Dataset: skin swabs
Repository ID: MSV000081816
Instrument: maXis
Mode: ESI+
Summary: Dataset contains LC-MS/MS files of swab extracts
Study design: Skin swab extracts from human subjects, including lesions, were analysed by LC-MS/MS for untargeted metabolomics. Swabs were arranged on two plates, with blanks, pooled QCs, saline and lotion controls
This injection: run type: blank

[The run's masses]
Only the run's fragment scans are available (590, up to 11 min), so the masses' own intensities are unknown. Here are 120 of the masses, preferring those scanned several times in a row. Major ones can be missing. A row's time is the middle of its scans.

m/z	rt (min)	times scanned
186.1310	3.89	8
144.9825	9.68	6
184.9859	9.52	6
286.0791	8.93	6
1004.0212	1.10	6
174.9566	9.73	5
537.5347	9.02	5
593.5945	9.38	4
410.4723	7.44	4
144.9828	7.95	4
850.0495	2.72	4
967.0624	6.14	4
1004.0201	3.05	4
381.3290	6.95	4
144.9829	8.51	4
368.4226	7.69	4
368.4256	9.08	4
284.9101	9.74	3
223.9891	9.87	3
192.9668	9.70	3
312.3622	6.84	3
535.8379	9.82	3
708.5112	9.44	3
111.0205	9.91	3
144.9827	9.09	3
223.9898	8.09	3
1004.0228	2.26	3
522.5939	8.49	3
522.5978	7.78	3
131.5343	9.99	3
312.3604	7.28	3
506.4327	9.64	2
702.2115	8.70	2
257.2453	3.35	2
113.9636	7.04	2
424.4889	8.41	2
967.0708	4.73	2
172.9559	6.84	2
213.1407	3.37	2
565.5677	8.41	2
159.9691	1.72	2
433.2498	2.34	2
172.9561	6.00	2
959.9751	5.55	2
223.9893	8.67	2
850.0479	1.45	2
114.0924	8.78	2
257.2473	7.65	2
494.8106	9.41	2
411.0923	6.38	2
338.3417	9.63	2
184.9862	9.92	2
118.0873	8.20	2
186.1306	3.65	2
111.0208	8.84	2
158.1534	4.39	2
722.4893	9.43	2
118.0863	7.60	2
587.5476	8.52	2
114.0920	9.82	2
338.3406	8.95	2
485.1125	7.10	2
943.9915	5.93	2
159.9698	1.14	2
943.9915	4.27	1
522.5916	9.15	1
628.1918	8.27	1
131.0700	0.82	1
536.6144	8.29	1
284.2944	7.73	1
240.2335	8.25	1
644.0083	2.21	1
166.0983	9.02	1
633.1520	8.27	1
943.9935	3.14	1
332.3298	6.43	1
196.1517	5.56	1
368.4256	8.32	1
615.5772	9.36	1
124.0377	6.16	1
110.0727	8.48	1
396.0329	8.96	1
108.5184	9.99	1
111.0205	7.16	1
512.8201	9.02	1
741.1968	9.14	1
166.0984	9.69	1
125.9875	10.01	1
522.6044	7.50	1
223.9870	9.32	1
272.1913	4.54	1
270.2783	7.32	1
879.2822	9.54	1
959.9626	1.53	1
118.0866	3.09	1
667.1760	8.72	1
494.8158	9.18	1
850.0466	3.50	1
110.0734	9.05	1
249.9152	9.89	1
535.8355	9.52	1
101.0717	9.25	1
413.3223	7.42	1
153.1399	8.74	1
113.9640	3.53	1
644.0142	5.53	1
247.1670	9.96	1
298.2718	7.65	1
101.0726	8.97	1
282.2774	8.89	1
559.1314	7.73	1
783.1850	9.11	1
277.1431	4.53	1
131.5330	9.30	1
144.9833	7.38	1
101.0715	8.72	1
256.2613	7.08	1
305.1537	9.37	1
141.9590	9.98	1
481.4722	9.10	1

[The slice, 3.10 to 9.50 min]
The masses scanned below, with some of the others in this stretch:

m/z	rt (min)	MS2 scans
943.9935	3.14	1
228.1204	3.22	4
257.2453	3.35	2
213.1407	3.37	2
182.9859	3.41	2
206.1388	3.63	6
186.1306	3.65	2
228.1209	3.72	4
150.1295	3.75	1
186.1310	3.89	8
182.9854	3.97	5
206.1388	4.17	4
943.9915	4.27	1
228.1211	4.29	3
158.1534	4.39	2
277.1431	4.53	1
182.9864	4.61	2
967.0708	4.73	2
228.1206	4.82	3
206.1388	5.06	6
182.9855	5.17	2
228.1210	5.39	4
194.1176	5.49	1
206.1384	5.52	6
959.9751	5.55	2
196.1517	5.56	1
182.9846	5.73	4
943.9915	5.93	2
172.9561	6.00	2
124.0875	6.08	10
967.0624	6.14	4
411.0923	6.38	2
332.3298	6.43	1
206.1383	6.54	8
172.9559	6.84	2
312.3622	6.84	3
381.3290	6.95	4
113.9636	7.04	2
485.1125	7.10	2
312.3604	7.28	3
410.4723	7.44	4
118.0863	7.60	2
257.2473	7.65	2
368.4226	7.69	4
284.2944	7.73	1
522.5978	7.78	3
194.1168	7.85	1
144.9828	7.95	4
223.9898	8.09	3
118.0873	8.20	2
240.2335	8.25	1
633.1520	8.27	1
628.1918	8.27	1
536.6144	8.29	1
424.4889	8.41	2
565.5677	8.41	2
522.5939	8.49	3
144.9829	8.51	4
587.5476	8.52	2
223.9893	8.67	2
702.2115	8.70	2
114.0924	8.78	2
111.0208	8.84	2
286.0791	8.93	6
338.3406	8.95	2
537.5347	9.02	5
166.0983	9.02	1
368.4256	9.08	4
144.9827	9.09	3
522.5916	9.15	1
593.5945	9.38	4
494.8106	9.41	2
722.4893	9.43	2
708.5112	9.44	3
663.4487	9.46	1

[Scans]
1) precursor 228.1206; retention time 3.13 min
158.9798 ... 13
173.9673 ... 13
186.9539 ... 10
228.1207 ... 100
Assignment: Composition C9H19NNaO4+; not identified further. Another ion of the same compound would help confirm this.

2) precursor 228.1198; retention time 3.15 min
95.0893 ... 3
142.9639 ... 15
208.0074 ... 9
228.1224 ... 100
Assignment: Composition C9H19NNaO4+; not identified further. Another ion of the same compound would help confirm this.

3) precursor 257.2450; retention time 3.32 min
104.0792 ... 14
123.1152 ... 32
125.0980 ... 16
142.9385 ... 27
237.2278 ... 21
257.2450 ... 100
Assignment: Best ion formula, uncertain: C16H33O2+. A better scan would help confirm this.

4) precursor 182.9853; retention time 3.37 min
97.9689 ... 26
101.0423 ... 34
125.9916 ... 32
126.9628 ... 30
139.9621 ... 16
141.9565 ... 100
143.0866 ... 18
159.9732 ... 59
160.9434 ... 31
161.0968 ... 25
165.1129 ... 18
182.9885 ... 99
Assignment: Reads as inorganic or metal-containing ion. A better scan would help confirm this.

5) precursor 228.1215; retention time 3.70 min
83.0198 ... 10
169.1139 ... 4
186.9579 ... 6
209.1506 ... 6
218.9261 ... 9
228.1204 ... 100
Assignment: Best ion formula, uncertain: C9H19NNaO4+. Another ion of the same compound would help confirm this.

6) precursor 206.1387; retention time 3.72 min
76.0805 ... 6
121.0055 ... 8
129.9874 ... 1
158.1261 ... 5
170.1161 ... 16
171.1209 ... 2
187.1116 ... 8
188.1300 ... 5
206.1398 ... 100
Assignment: Composition C9H20NO4+; not identified further.

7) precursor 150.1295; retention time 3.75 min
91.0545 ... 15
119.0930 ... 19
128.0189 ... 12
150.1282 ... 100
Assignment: Composition C10H16N+; not identified further. A better scan would help confirm this.

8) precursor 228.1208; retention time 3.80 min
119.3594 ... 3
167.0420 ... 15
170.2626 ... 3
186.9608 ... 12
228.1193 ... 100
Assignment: Composition C9H19NNaO4+; not identified further. Another ion of the same compound would help confirm this.

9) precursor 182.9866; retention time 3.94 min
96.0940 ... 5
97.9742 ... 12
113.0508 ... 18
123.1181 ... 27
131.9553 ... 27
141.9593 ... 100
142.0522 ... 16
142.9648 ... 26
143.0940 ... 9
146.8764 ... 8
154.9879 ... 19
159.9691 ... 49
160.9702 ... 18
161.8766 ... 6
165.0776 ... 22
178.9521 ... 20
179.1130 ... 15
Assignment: Reads as inorganic or metal-containing ion. A better scan would help confirm this.

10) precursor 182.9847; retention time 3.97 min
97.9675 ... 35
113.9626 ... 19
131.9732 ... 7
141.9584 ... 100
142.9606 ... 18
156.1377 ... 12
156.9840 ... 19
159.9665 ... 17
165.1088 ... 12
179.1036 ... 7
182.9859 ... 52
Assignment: Reads as inorganic or metal-containing ion.

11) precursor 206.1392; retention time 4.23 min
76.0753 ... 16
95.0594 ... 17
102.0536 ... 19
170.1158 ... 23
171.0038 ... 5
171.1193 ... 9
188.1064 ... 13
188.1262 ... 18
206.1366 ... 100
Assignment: Composition C9H20NO4+; not identified further. Class: Fatty Acyls. A better scan would help confirm this.
Peak formulas, by exact mass: 76.0753 = C3H10NO+ (C6H10O3 lost) | 102.0536 = C4H8NO2+ (C5H12O2 lost) | 170.1158 = C9H16NO2+ (2 H2O lost) | 188.1262 = C9H18NO3+ (H2O lost) | 206.1366 = C9H20NO4+ precursor

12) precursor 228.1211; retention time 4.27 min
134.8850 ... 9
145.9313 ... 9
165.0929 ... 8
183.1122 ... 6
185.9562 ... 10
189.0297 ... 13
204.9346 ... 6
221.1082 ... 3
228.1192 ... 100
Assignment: Composition C9H19NNaO4+; not identified further. Another ion of the same compound would help confirm this.

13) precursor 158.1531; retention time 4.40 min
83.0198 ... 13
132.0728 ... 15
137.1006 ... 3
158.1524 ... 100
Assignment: Best ion formula, uncertain: C9H20NO+. A better scan would help confirm this.

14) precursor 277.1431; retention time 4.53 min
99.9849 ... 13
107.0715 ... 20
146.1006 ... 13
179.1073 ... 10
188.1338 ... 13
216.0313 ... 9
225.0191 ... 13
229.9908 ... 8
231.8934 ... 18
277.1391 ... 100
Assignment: Best ion formula, uncertain: C14H22NaO4+. Another ion of the same compound would help confirm this.

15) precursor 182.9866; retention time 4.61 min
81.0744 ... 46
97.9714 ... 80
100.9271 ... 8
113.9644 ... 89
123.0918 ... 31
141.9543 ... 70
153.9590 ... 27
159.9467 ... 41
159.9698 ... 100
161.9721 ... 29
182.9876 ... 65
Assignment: Reads as inorganic or metal-containing ion.

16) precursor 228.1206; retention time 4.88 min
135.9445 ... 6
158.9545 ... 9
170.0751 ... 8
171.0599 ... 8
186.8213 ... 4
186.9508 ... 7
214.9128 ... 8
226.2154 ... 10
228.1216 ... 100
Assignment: Composition C9H19NNaO4+; not identified further. Another ion of the same compound would help confirm this.

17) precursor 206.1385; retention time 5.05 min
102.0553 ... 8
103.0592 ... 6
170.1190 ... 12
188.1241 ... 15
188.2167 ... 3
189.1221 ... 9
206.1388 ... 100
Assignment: Composition C9H20NO4+; not identified further. A better scan would help confirm this.

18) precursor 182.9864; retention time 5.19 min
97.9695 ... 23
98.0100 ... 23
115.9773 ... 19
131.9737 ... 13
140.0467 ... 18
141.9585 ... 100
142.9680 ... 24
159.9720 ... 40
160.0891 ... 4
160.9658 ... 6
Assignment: Reads as inorganic or metal-containing ion.

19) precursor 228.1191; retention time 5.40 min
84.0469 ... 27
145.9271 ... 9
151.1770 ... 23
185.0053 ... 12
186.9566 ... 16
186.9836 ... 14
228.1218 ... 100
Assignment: Composition C9H19NNaO4+; not identified further. Another ion of the same compound would help confirm this.

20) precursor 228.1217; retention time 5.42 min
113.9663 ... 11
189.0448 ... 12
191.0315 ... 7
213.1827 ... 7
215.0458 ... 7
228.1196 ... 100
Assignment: Best ion formula, uncertain: C9H19NNaO4+. Another ion of the same compound would help confirm this.

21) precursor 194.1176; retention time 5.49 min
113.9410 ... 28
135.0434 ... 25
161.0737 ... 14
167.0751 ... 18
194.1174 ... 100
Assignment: Best ion formula, uncertain: C11H16NO2+. A better scan would help confirm this.

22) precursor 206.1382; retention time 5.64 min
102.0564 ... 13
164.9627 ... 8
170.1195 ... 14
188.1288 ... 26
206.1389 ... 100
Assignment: Likely Dexpanthenol, CC(C)(CO)C(O)C(=O)NCCCO or a close isomer (C9H19NO4, [M+H]+). Class: Fatty Acyls.
Peak formulas, by exact mass: 102.0564 = C4H8NO2+ (C5H12O2 lost) | 188.1288 = C9H18NO3+ (H2O lost) | 206.1389 = C9H20NO4+ precursor
Chance of each structure for C9H19NO4 [M+H]+: Dexpanthenol, CC(C)(CO)C(O)C(=O)NCCCO, p=0.37 | 2,2-dihydroxy-N-(3-hydroxypropyl)-3,3-dimethylbutanamide, CC(C)(C)C(O)(O)C(=O)NCCCO, p=0.03 | CC(O)CNC(=O)C(O)C(C)(C)CO (in silico), p=0.03 | none of these, p=0.57

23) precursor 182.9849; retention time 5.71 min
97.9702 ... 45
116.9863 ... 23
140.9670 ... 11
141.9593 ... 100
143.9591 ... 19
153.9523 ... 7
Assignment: Reads as inorganic or metal-containing ion. A better scan would help confirm this.

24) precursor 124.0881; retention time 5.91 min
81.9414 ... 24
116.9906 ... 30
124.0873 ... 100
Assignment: Best ion formula, uncertain: C6H10N3+. A better scan would help confirm this.

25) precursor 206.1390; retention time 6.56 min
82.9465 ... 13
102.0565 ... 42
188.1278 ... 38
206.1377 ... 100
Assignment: C9H20NO4+; most likely C9H19NO4 as [M+H]+. No structure assigned.
Peak formulas, by exact mass: 102.0565 = C4H8NO2+ (C5H12O2 lost) | 188.1278 = C9H18NO3+ (H2O lost) | 206.1377 = C9H20NO4+ precursor
Chance of each structure for C9H19NO4 [M+H]+: Dexpanthenol, CC(C)(CO)C(O)C(=O)NCCCO, p=0.26 | none of these, p=0.74

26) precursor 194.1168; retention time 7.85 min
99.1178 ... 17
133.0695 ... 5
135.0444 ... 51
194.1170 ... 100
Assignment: Composition C11H16NO2+; not identified further.
Peak formulas, by exact mass: 135.0444 = C8H7O2+ (C3H9N lost) | 194.1170 = C11H16NO2+ precursor

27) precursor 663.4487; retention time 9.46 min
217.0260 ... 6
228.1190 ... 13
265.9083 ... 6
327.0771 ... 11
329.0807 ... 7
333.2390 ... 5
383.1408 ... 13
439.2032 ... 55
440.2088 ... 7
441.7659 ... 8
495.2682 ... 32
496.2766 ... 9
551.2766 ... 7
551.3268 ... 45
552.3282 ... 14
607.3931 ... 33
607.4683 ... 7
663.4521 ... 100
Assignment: Formula C42H63O4P, ion [M+H]+. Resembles Tris(2,4-di-tert-butylphenyl)phosphate (CC(C)(C)c1ccc(OP(=O)(Oc2ccc(C(C)(C)C)cc2C(C)(C)C)Oc2ccc(C(C)(C)C)cc2C(C)(C)C)c(C(C)(C)C)c1) but not peak for peak; possibly an isomer. Compound class: Organic acids and derivatives / Organic phosphoric acids and derivatives.
Peak formulas, by exact mass: 383.1408 = C22H24O4P+ | 439.2032 = C26H32O4P+ | 495.2682 = C30H40O4P+ (C12H24 lost) | 551.3268 = C34H48O4P+ (C8H16 lost) | 607.3931 = C38H56O4P+ (C4H8 lost) | 663.4521 = C42H64O4P+ precursor

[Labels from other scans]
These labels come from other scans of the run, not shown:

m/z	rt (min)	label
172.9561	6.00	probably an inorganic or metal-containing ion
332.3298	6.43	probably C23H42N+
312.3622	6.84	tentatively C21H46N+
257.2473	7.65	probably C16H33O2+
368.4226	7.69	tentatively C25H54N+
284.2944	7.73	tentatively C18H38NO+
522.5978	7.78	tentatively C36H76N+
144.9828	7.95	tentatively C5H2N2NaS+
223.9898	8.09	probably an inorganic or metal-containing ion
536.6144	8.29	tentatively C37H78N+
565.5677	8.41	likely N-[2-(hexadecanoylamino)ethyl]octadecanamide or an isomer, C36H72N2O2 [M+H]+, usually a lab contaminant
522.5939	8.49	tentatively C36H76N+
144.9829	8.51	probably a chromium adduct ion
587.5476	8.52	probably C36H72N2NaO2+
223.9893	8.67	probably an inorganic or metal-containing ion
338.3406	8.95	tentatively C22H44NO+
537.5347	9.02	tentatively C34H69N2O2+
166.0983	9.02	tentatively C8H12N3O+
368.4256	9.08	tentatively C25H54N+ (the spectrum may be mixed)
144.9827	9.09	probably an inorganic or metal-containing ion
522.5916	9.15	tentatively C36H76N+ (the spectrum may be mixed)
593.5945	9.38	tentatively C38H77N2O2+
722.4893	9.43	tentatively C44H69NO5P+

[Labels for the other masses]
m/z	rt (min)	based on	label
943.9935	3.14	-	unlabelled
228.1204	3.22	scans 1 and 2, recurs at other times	probably C9H19NNaO4+ (perhaps background, or a peak's tail)
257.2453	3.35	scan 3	tentatively C16H33O2+
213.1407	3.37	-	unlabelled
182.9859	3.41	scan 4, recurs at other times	probably an inorganic or metal-containing ion (perhaps background, or a peak's tail)
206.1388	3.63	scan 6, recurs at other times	probably C9H20NO4+ (perhaps background, or a peak's tail)
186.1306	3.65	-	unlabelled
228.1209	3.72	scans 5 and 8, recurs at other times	tentatively C9H19NNaO4+ (perhaps background, or a peak's tail)
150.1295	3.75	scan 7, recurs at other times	probably C10H16N+ (perhaps background, or a peak's tail)
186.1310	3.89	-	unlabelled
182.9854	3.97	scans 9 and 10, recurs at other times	probably an inorganic or metal-containing ion (perhaps background, or a peak's tail)
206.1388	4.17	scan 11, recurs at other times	probably C9H20NO4+ (perhaps background, or a peak's tail)
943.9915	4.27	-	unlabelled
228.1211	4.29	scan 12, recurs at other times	probably C9H19NNaO4+ (perhaps background, or a peak's tail)
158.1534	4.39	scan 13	tentatively C9H20NO+
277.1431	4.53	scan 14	tentatively C14H22NaO4+
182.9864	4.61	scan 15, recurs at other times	probably an inorganic or metal-containing ion (perhaps background, or a peak's tail)
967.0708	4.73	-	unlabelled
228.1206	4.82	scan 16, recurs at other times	probably C9H19NNaO4+ (perhaps background, or a peak's tail)
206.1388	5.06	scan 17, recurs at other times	probably C9H20NO4+ (perhaps background, or a peak's tail)
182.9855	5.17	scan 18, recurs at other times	probably an inorganic or metal-containing ion (perhaps background, or a peak's tail)
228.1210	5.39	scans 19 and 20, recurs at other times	probably C9H19NNaO4+ (perhaps background, or a peak's tail)
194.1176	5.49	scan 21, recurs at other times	tentatively C11H16NO2+ (perhaps background, or a peak's tail)
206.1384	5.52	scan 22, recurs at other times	likely Dexpanthenol or an isomer, C9H19NO4 [M+H]+ (perhaps background, or a peak's tail)
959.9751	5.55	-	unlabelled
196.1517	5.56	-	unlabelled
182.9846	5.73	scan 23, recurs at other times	probably an inorganic or metal-containing ion (perhaps background, or a peak's tail)
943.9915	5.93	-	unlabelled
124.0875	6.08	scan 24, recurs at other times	tentatively C6H10N3+ (perhaps background, or a peak's tail)
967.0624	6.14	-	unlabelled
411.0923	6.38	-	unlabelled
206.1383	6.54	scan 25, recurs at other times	probably C9H19NO4 [M+H]+ (perhaps background, or a peak's tail)
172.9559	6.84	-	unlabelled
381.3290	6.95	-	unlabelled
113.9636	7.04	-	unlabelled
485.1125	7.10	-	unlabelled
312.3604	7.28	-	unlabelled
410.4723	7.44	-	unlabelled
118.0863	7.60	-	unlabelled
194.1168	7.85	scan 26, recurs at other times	C11H16NO2+ (perhaps background, or a peak's tail)
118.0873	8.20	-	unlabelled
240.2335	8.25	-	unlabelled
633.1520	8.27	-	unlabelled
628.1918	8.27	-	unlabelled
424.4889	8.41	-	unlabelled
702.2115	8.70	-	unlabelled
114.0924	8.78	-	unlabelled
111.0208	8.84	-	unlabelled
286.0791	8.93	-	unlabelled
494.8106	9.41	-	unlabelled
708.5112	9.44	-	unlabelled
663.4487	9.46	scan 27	tentatively Tris(2,4-di-tert-butylphenyl)phosphate or an isomer, C42H63O4P [M+H]+, usually a lab contaminant